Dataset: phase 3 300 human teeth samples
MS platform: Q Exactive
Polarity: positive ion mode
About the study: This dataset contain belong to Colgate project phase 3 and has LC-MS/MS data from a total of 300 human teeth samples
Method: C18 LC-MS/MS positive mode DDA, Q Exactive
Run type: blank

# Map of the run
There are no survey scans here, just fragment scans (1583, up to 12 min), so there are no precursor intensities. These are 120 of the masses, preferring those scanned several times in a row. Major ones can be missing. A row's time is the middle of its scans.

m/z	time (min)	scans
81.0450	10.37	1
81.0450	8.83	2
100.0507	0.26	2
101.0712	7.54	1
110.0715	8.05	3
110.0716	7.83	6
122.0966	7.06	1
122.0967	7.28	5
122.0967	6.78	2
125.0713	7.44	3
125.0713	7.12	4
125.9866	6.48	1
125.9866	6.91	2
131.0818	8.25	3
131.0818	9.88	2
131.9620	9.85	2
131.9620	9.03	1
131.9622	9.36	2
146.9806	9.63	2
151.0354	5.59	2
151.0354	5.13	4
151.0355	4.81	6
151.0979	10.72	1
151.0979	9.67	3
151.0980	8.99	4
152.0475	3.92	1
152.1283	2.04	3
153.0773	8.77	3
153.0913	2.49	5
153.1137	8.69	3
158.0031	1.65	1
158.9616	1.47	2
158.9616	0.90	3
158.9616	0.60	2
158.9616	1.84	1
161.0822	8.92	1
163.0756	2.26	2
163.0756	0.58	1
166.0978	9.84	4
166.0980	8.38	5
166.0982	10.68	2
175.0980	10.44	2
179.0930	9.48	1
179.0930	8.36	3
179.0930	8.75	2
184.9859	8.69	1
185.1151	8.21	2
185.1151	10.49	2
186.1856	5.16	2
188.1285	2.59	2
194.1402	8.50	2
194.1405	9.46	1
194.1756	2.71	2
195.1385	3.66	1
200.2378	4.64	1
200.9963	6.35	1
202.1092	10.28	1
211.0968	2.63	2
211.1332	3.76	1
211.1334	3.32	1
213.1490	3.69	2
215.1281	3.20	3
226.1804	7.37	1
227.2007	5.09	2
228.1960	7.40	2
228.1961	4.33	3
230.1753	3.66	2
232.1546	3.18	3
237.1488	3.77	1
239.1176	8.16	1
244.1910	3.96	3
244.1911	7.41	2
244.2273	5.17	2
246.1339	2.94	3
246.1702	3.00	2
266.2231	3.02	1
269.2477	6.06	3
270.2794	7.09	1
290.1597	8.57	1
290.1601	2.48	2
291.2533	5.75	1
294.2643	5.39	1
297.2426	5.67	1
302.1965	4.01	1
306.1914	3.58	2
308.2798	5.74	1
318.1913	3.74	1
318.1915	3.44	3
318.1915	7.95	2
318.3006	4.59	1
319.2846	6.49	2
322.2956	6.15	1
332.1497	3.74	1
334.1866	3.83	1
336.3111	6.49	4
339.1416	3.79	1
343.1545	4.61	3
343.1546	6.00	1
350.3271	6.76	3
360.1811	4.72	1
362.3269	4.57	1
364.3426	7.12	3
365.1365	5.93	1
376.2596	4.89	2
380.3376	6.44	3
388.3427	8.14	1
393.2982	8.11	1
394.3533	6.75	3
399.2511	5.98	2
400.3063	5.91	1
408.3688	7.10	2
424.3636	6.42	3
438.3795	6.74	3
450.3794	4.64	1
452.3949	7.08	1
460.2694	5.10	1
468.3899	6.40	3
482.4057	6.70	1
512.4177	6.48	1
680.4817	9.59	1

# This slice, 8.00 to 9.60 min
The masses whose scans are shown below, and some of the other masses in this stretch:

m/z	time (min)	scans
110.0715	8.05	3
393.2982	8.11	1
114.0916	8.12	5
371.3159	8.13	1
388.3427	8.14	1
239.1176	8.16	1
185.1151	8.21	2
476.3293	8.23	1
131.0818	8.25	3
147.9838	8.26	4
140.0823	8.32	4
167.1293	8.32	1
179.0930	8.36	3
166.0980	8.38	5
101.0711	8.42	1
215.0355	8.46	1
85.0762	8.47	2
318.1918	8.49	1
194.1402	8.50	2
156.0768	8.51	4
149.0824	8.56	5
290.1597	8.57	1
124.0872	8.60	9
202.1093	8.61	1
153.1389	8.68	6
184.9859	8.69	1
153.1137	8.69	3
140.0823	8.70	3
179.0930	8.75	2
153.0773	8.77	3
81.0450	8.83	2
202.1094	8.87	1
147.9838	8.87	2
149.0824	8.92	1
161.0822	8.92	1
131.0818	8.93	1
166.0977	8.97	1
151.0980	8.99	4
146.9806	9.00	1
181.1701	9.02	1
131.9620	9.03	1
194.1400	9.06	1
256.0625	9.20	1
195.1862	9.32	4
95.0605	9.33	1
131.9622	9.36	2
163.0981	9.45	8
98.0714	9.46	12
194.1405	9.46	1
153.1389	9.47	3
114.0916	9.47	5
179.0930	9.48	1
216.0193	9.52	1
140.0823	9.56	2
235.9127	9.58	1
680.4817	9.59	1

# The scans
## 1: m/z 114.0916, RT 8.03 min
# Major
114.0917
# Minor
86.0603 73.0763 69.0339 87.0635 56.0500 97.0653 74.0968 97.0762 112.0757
Neutral losses: C2H4 to 86.0603, C2H7N to 69.0339. Assigned product ions: 86.0603 C4H8NO+, 69.0339 C4H5O+, 56.0500 C3H6N+. [M+H]+ of C6H11NO, probably 1-Ethyl-2-pyrrolidinone, CCN1CCCC1=O.
Structure candidates for C6H11NO [M+H]+, most likely first: 1-Ethyl-2-pyrrolidinone, CCN1CCCC1=O: 73% | other: 27%

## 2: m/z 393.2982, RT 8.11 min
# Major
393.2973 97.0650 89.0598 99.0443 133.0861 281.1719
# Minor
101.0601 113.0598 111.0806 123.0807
[M+Na]+ of C22H42O4, probably Di(2-ethylhexyl) adipate, CCCCC(CC)COC(=O)CCCCC(=O)OCC(CC)CCCC. Likely class: Fatty Acyls. A better scan would help confirm this.
Structure candidates for C22H42O4 [M+Na]+, most likely first: Di(2-ethylhexyl) adipate, CCCCC(CC)COC(=O)CCCCC(=O)OCC(CC)CCCC: 72% | Dioctyl adipate, CCCCCCCCOC(=O)CCCCC(=O)OCCCCCCCC: 7% | bis(6-methylheptyl) hexanedioate, CC(C)CCCCCOC(=O)CCCCC(=O)OCCCCCC(C)C: 4% | other: 17%

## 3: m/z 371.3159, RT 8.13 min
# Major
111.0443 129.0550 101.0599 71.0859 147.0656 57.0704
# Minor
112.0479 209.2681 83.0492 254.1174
Elutes with scan 2, and together they fit one molecule, C22H42O4, as [M+Na]+ there and [M+H]+ here. Fragment formulas: 129.0550 C6H9O3+, 111.0443 C6H7O2+, 101.0599 C5H9O2+, 71.0859 C5H11+. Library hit: Di(2-ethylhexyl) adipate; C22H42O4; [M+H]+; C(C)CCC(CC)COC(=O)CCCCC(=O)OCC(CC)CCCC. Belongs to Lipids and lipid-like molecules > Fatty Acyls.

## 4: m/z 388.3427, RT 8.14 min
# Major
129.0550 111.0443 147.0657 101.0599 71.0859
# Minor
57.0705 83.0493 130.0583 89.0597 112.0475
Appears at about the same time as scan 2, and the two masses fit one molecule, C22H42O4, as [M+Na]+ there and [M+NH4]+ here. The ion is then C22H46NO4+.

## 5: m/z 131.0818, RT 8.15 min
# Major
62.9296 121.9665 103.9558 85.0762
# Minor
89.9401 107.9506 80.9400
Neutral losses: CH2O2 to 85.0762. Best ion formula, uncertain: C5H11N2O2+. Some main peaks are unassigned, so the spectrum may be mixed.

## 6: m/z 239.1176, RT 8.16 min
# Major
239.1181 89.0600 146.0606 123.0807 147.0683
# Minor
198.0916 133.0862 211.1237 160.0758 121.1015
Neutral losses: CO to 211.1237. Best ion formula, uncertain: C15H15N2O+. A better scan would help confirm this.

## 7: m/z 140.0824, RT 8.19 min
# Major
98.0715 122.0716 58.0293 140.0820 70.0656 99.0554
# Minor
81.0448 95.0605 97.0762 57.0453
Neutral losses: H2O to 122.0716, C2H2O to 98.0715, HNCO to 97.0762, CH3NO to 95.0605. Assigned product ions: 122.0716 C6H8N3+, 98.0715 C4H8N3+, 70.0656 C4H8N+, 58.0293 C2H4NO+. Ion C6H10N3O+, likely [M+H]+ of C6H9N3O; structure open.

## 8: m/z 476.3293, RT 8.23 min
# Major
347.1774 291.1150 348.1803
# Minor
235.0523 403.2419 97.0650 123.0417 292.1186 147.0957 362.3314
Fragment formulas: 347.1774 C20H28O3P+, 291.1150 C16H20O3P+, 235.0523 C12H12O3P+. Tentatively bis(2,4-ditert-butylphenyl) hydrogen phosphite, CC(C)(C)c1ccc(OP(O)Oc2ccc(C(C)(C)C)cc2C(C)(C)C)c(C(C)(C)C)c1 (C28H43O3P, [M+NH4]+). Likely class: Benzene and substituted derivatives.
Structure candidates for C28H43O3P [M+NH4]+, most likely first: bis(2,4-ditert-butylphenyl) hydrogen phosphite, CC(C)(C)c1ccc(OP(O)Oc2ccc(C(C)(C)C)cc2C(C)(C)C)c(C(C)(C)C)c1: 56% | other: 44%

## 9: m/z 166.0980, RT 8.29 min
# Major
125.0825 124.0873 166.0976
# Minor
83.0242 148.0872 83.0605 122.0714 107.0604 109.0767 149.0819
Neutral losses: H2O to 148.0872, C2H2O to 124.0873. Peaks explained: 148.0872 C8H10N3+, 124.0873 C6H10N3+, 83.0605 C4H7N2+, 83.0242 C3H3N2O+. Ion C8H12N3O+, likely [M+H]+ of C8H11N3O; structure open.
Structure candidates for C8H11N3O [M+H]+, most likely first: N-(2,5-dimethylpyrimidin-4-yl)acetamide, CC(=O)Nc1nc(C)ncc1C (in silico): 9% | CC(=O)Nc1cnc(C)nc1C (in silico): 4% | CC(=O)Nc1nc(C)cnc1C (in silico): 4% | other: 83%

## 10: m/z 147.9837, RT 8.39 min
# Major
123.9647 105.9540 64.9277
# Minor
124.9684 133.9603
Reads as inorganic or metal-containing ion.

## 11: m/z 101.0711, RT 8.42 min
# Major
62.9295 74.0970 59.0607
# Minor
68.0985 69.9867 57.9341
Neutral losses: C2H2O to 59.0607. Ion formula C4H9N2O+; adduct and structure open. A better scan would help confirm this. Some main peaks are unassigned, so the spectrum may be mixed.

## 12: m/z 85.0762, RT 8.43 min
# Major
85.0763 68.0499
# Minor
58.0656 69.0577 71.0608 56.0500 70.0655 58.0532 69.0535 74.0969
Neutral losses: NH3 to 68.0499, HCN to 58.0656. Ion formula C4H9N2+; adduct and structure open. A better scan would help confirm this.

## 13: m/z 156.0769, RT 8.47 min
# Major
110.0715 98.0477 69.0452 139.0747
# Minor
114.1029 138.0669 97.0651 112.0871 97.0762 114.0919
Neutral losses: H2O to 138.0669, CH2O2 to 110.0715. Assigned product ions: 138.0669 C6H8N3O+, 112.0871 C5H10N3+, 110.0715 C5H8N3+, 97.0762 C5H9N2+, 69.0452 C3H5N2+. [M+H]+ of C6H9N3O2, probably histidine, NC(Cc1c[nH]cn1)C(=O)O.
Structure candidates for C6H9N3O2 [M+H]+, most likely first: histidine, NC(Cc1c[nH]cn1)C(=O)O: 78% | other: 22%

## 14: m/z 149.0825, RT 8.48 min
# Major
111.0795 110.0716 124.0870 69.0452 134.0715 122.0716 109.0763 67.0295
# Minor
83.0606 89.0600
Neutral losses: HCN to 122.0716. Fragments: 122.0716 C6H8N3+, 110.0716 C5H8N3+, 109.0763 C6H9N2+, 69.0452 C3H5N2+. Best ion formula, uncertain: C7H9N4+.

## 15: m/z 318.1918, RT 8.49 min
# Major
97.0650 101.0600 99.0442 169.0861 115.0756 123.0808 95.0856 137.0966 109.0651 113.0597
Peaks explained: 169.0861 C9H13O3+, 101.0600 C5H9O2+, 99.0442 C5H7O2+, 97.0650 C6H9O+. Ion C15H28NO6+, likely [M+NH4]+ of C15H24O6; structure open.
Structure candidates for C15H24O6 [M+NH4]+, most likely first: CC=COC1C(C2COC(C)(C)O2)OC2OC(C)(C)OC21: 11% | other: 89%

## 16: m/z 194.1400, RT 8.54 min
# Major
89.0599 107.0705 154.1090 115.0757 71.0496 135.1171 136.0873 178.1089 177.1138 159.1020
Neutral losses: NH3 to 177.1138. Best ion formula, uncertain: C9H16N5+. This ion alone may not settle the call.

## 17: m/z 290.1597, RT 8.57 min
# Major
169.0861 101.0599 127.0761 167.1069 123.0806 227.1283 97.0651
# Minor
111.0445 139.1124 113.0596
Ion C13H24NO6+, likely [M+NH4]+ of C13H20O6; structure open.
Structure candidates for C13H20O6 [M+NH4]+, most likely first: 6,8-dioxotridecanedioic acid, O=C(O)CCCCC(=O)CC(=O)CCCCC(=O)O: 5% | CCC1CC(=O)OC(C)CC(=O)OC(C)CC(=O)O1: 3% | CC(C)(CC(=O)CC(=O)CC(C)(C)C(=O)O)C(=O)O (in silico): 3% | other: 89%

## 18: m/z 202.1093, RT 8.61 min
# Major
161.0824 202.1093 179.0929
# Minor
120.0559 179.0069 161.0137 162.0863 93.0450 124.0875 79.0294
Ion formula C10H12N5+; adduct and structure open. A better scan would help confirm this.

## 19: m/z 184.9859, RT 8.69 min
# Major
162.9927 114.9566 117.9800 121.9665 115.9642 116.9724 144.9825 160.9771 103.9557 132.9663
Reads as inorganic or metal-containing ion.

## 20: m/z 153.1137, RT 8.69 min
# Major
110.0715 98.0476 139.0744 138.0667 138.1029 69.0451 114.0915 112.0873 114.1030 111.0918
Assigned product ions: 110.0715 C5H8N3+, 69.0451 C3H5N2+. Ion formula C7H13N4+; adduct and structure open.

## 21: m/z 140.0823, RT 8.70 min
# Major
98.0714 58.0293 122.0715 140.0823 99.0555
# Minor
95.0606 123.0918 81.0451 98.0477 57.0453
Neutral losses: H2O to 122.0715, C2H2O to 98.0714, CH3NO to 95.0606. Fragment formulas: 122.0715 C6H8N3+, 99.0555 C4H7N2O+, 98.0714 C4H8N3+, 95.0606 C5H7N2+, 81.0451 C4H5N2+, 58.0293 C2H4NO+. Ion C6H10N3O+, likely [M+H]+ of C6H9N3O; structure open.

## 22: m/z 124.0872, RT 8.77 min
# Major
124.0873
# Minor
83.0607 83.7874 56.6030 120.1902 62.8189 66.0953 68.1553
Ion formula C6H10N3+; adduct and structure open. A better scan would help confirm this.

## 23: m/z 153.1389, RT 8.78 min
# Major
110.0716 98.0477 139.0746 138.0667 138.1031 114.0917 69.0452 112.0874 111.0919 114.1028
Neutral losses: C3H6 to 111.0919. Best ion formula, uncertain: C9H17N2+. This spectrum alone may not be enough to confirm it. Some main peaks are unassigned, so the spectrum may be mixed.

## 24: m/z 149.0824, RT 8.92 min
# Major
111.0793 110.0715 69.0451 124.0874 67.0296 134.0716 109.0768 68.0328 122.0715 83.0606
Neutral losses: HCN to 122.0715. Best ion formula, uncertain: C7H9N4+.

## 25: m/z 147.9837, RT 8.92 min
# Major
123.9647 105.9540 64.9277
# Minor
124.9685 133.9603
Reads as inorganic or metal-containing ion.

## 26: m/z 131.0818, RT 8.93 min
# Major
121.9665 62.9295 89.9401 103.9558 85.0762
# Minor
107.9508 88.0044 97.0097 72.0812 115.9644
Neutral losses: CH2O2 to 85.0762. Assigned product ions: 85.0762 C4H9N2+, 72.0812 C4H10N+. Best ion formula, uncertain: C5H11N2O2+. Some main peaks are unassigned, so the spectrum may be mixed.

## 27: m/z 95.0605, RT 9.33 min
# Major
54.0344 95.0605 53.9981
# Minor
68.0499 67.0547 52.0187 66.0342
Peaks explained: 68.0499 C4H6N+, 54.0344 C3H4N+. Ion formula C5H7N2+; adduct and structure open.

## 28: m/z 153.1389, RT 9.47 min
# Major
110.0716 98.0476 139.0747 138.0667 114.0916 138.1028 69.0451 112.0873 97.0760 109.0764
Neutral losses: C4H8 to 97.0760. Best ion formula, uncertain: C9H17N2+. This spectrum alone may not be enough to confirm it. Some main peaks are unassigned, so the spectrum may be mixed.

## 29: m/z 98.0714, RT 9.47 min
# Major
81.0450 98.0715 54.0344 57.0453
Neutral losses: NH3 to 81.0450. Assigned ions: 81.0450 C4H5N2+, 57.0453 C2H5N2+, 54.0344 C3H4N+. Ion C4H8N3+, likely [M+H]+ of C4H7N3; structure open.

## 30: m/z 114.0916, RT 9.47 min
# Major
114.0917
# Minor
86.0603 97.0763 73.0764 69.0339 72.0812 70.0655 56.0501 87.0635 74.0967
Neutral losses: C2H4 to 86.0603, C2H2O to 72.0812, C2H7N to 69.0339. Assigned ions: 86.0603 C4H8NO+, 72.0812 C4H10N+, 70.0655 C4H8N+, 69.0339 C4H5O+. [M+H]+ of C6H11NO, probably 1-Ethyl-2-pyrrolidinone, CCN1CCCC1=O.
Structure candidates for C6H11NO [M+H]+, most likely first: 1-Ethyl-2-pyrrolidinone, CCN1CCCC1=O: 75% | other: 25%

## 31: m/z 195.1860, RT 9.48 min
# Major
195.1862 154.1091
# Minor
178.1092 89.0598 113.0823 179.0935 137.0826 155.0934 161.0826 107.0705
No confident match or formula.

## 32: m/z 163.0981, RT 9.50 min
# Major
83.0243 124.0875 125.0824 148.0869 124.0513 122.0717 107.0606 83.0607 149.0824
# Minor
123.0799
Peaks explained: 125.0824 C5H9N4+, 124.0875 C6H10N3+. Ion formula C8H11N4+; adduct and structure open.

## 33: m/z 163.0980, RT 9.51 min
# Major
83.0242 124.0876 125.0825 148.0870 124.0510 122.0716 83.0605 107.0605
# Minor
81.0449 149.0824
Fragment formulas: 125.0825 C5H9N4+, 124.0876 C6H10N3+, 122.0716 C6H8N3+, 107.0605 C6H7N2+, 83.0605 C4H7N2+, 81.0449 C4H5N2+. Ion formula C8H11N4+; adduct and structure open.

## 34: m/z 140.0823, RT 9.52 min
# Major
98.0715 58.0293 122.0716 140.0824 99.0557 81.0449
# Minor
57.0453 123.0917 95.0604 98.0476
Neutral losses: H2O to 122.0716, C2H2O to 98.0715, CH3NO to 95.0604. Fragments: 122.0716 C6H8N3+, 98.0715 C4H8N3+, 58.0293 C2H4NO+. Ion C6H10N3O+, likely [M+H]+ of C6H9N3O; structure open.

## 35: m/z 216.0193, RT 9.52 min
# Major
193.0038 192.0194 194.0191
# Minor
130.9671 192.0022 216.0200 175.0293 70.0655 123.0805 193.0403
Reads as iron adduct ion (FeC6H12N2O3+).

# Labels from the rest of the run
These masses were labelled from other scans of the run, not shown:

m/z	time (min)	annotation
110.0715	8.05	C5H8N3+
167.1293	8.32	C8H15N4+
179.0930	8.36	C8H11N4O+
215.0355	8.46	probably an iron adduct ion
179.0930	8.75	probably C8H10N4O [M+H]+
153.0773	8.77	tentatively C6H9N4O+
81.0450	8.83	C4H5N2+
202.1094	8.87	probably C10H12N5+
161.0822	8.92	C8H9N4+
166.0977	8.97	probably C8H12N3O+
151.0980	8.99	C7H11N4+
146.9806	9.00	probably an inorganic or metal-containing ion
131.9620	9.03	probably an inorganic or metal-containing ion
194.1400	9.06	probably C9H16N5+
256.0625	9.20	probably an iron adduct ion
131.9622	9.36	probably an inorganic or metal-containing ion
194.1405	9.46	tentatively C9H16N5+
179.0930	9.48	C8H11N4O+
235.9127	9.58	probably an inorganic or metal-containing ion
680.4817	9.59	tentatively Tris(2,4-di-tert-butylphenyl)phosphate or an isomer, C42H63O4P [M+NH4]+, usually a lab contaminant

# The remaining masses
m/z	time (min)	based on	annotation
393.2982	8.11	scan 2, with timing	probably [M+Na]+ of the molecule that gives 371.3159 (putatively Di(2-ethylhexyl) adipate), usually a lab contaminant
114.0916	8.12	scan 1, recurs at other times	likely 1-Ethyl-2-pyrrolidinone, C6H11NO [M+H]+, usually a lab contaminant (perhaps background, or a peak's tail)
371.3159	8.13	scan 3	putatively Di(2-ethylhexyl) adipate, C22H42O4 [M+H]+, usually a lab contaminant
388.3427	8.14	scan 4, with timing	probably [M+NH4]+ of the molecule that gives 371.3159 (putatively Di(2-ethylhexyl) adipate), usually a lab contaminant
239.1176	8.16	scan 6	tentatively C15H15N2O+
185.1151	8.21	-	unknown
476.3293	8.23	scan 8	tentatively bis(2,4-ditert-butylphenyl) hydrogen phosphite, C28H43O3P [M+NH4]+, usually a lab contaminant
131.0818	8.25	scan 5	tentatively C5H11N2O2+ (the spectrum may be mixed)
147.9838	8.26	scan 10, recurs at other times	probably an inorganic or metal-containing ion (perhaps background, or a peak's tail)
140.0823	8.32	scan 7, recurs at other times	probably C6H9N3O [M+H]+ (perhaps background, or a peak's tail)
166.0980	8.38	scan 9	probably C8H11N3O [M+H]+
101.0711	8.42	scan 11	probably C4H9N2O+ (the spectrum may be mixed)
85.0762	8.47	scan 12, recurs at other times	probably C4H9N2+ (perhaps background, or a peak's tail)
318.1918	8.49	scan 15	probably C15H24O6 [M+NH4]+
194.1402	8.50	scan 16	tentatively C9H16N5+
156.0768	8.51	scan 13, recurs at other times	likely histidine, C6H9N3O2 [M+H]+ (perhaps background, or a peak's tail)
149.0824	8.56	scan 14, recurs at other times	tentatively C7H9N4+ (perhaps background, or a peak's tail)
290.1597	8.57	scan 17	probably C13H20O6 [M+NH4]+
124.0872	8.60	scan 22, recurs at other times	probably C6H10N3+ (perhaps background, or a peak's tail)
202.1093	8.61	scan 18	probably C10H12N5+
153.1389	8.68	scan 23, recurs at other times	tentatively C9H17N2+ (the spectrum may be mixed) (perhaps background, or a peak's tail)
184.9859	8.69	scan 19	probably an inorganic or metal-containing ion
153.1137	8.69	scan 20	probably C7H13N4+
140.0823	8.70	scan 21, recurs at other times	probably C6H9N3O [M+H]+ (perhaps background, or a peak's tail)
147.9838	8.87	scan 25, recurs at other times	probably an inorganic or metal-containing ion (perhaps background, or a peak's tail)
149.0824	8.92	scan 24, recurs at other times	tentatively C7H9N4+ (perhaps background, or a peak's tail)
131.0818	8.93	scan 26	tentatively C5H11N2O2+ (the spectrum may be mixed)
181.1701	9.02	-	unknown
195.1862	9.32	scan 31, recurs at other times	unknown (perhaps background, or a peak's tail)
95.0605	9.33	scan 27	C5H7N2+
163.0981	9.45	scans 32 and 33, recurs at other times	C8H11N4+ (perhaps background, or a peak's tail)
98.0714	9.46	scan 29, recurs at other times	probably C4H7N3 [M+H]+ (perhaps background, or a peak's tail)
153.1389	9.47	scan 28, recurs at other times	tentatively C9H17N2+ (the spectrum may be mixed) (perhaps background, or a peak's tail)
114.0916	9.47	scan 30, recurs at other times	likely 1-Ethyl-2-pyrrolidinone, C6H11NO [M+H]+, usually a lab contaminant (perhaps background, or a peak's tail)
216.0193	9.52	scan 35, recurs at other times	probably an iron adduct ion (perhaps background, or a peak's tail)
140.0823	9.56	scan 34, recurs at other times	probably C6H9N3O [M+H]+ (perhaps background, or a peak's tail)

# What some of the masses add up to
- At 8.13 min, 3 masses probably come from one molecule, putatively Di(2-ethylhexyl) adipate (C22H42O4), usually a lab contaminant: 371.3159 [M+H]+, 393.2982 [M+Na]+ and 388.3427 [M+NH4]+.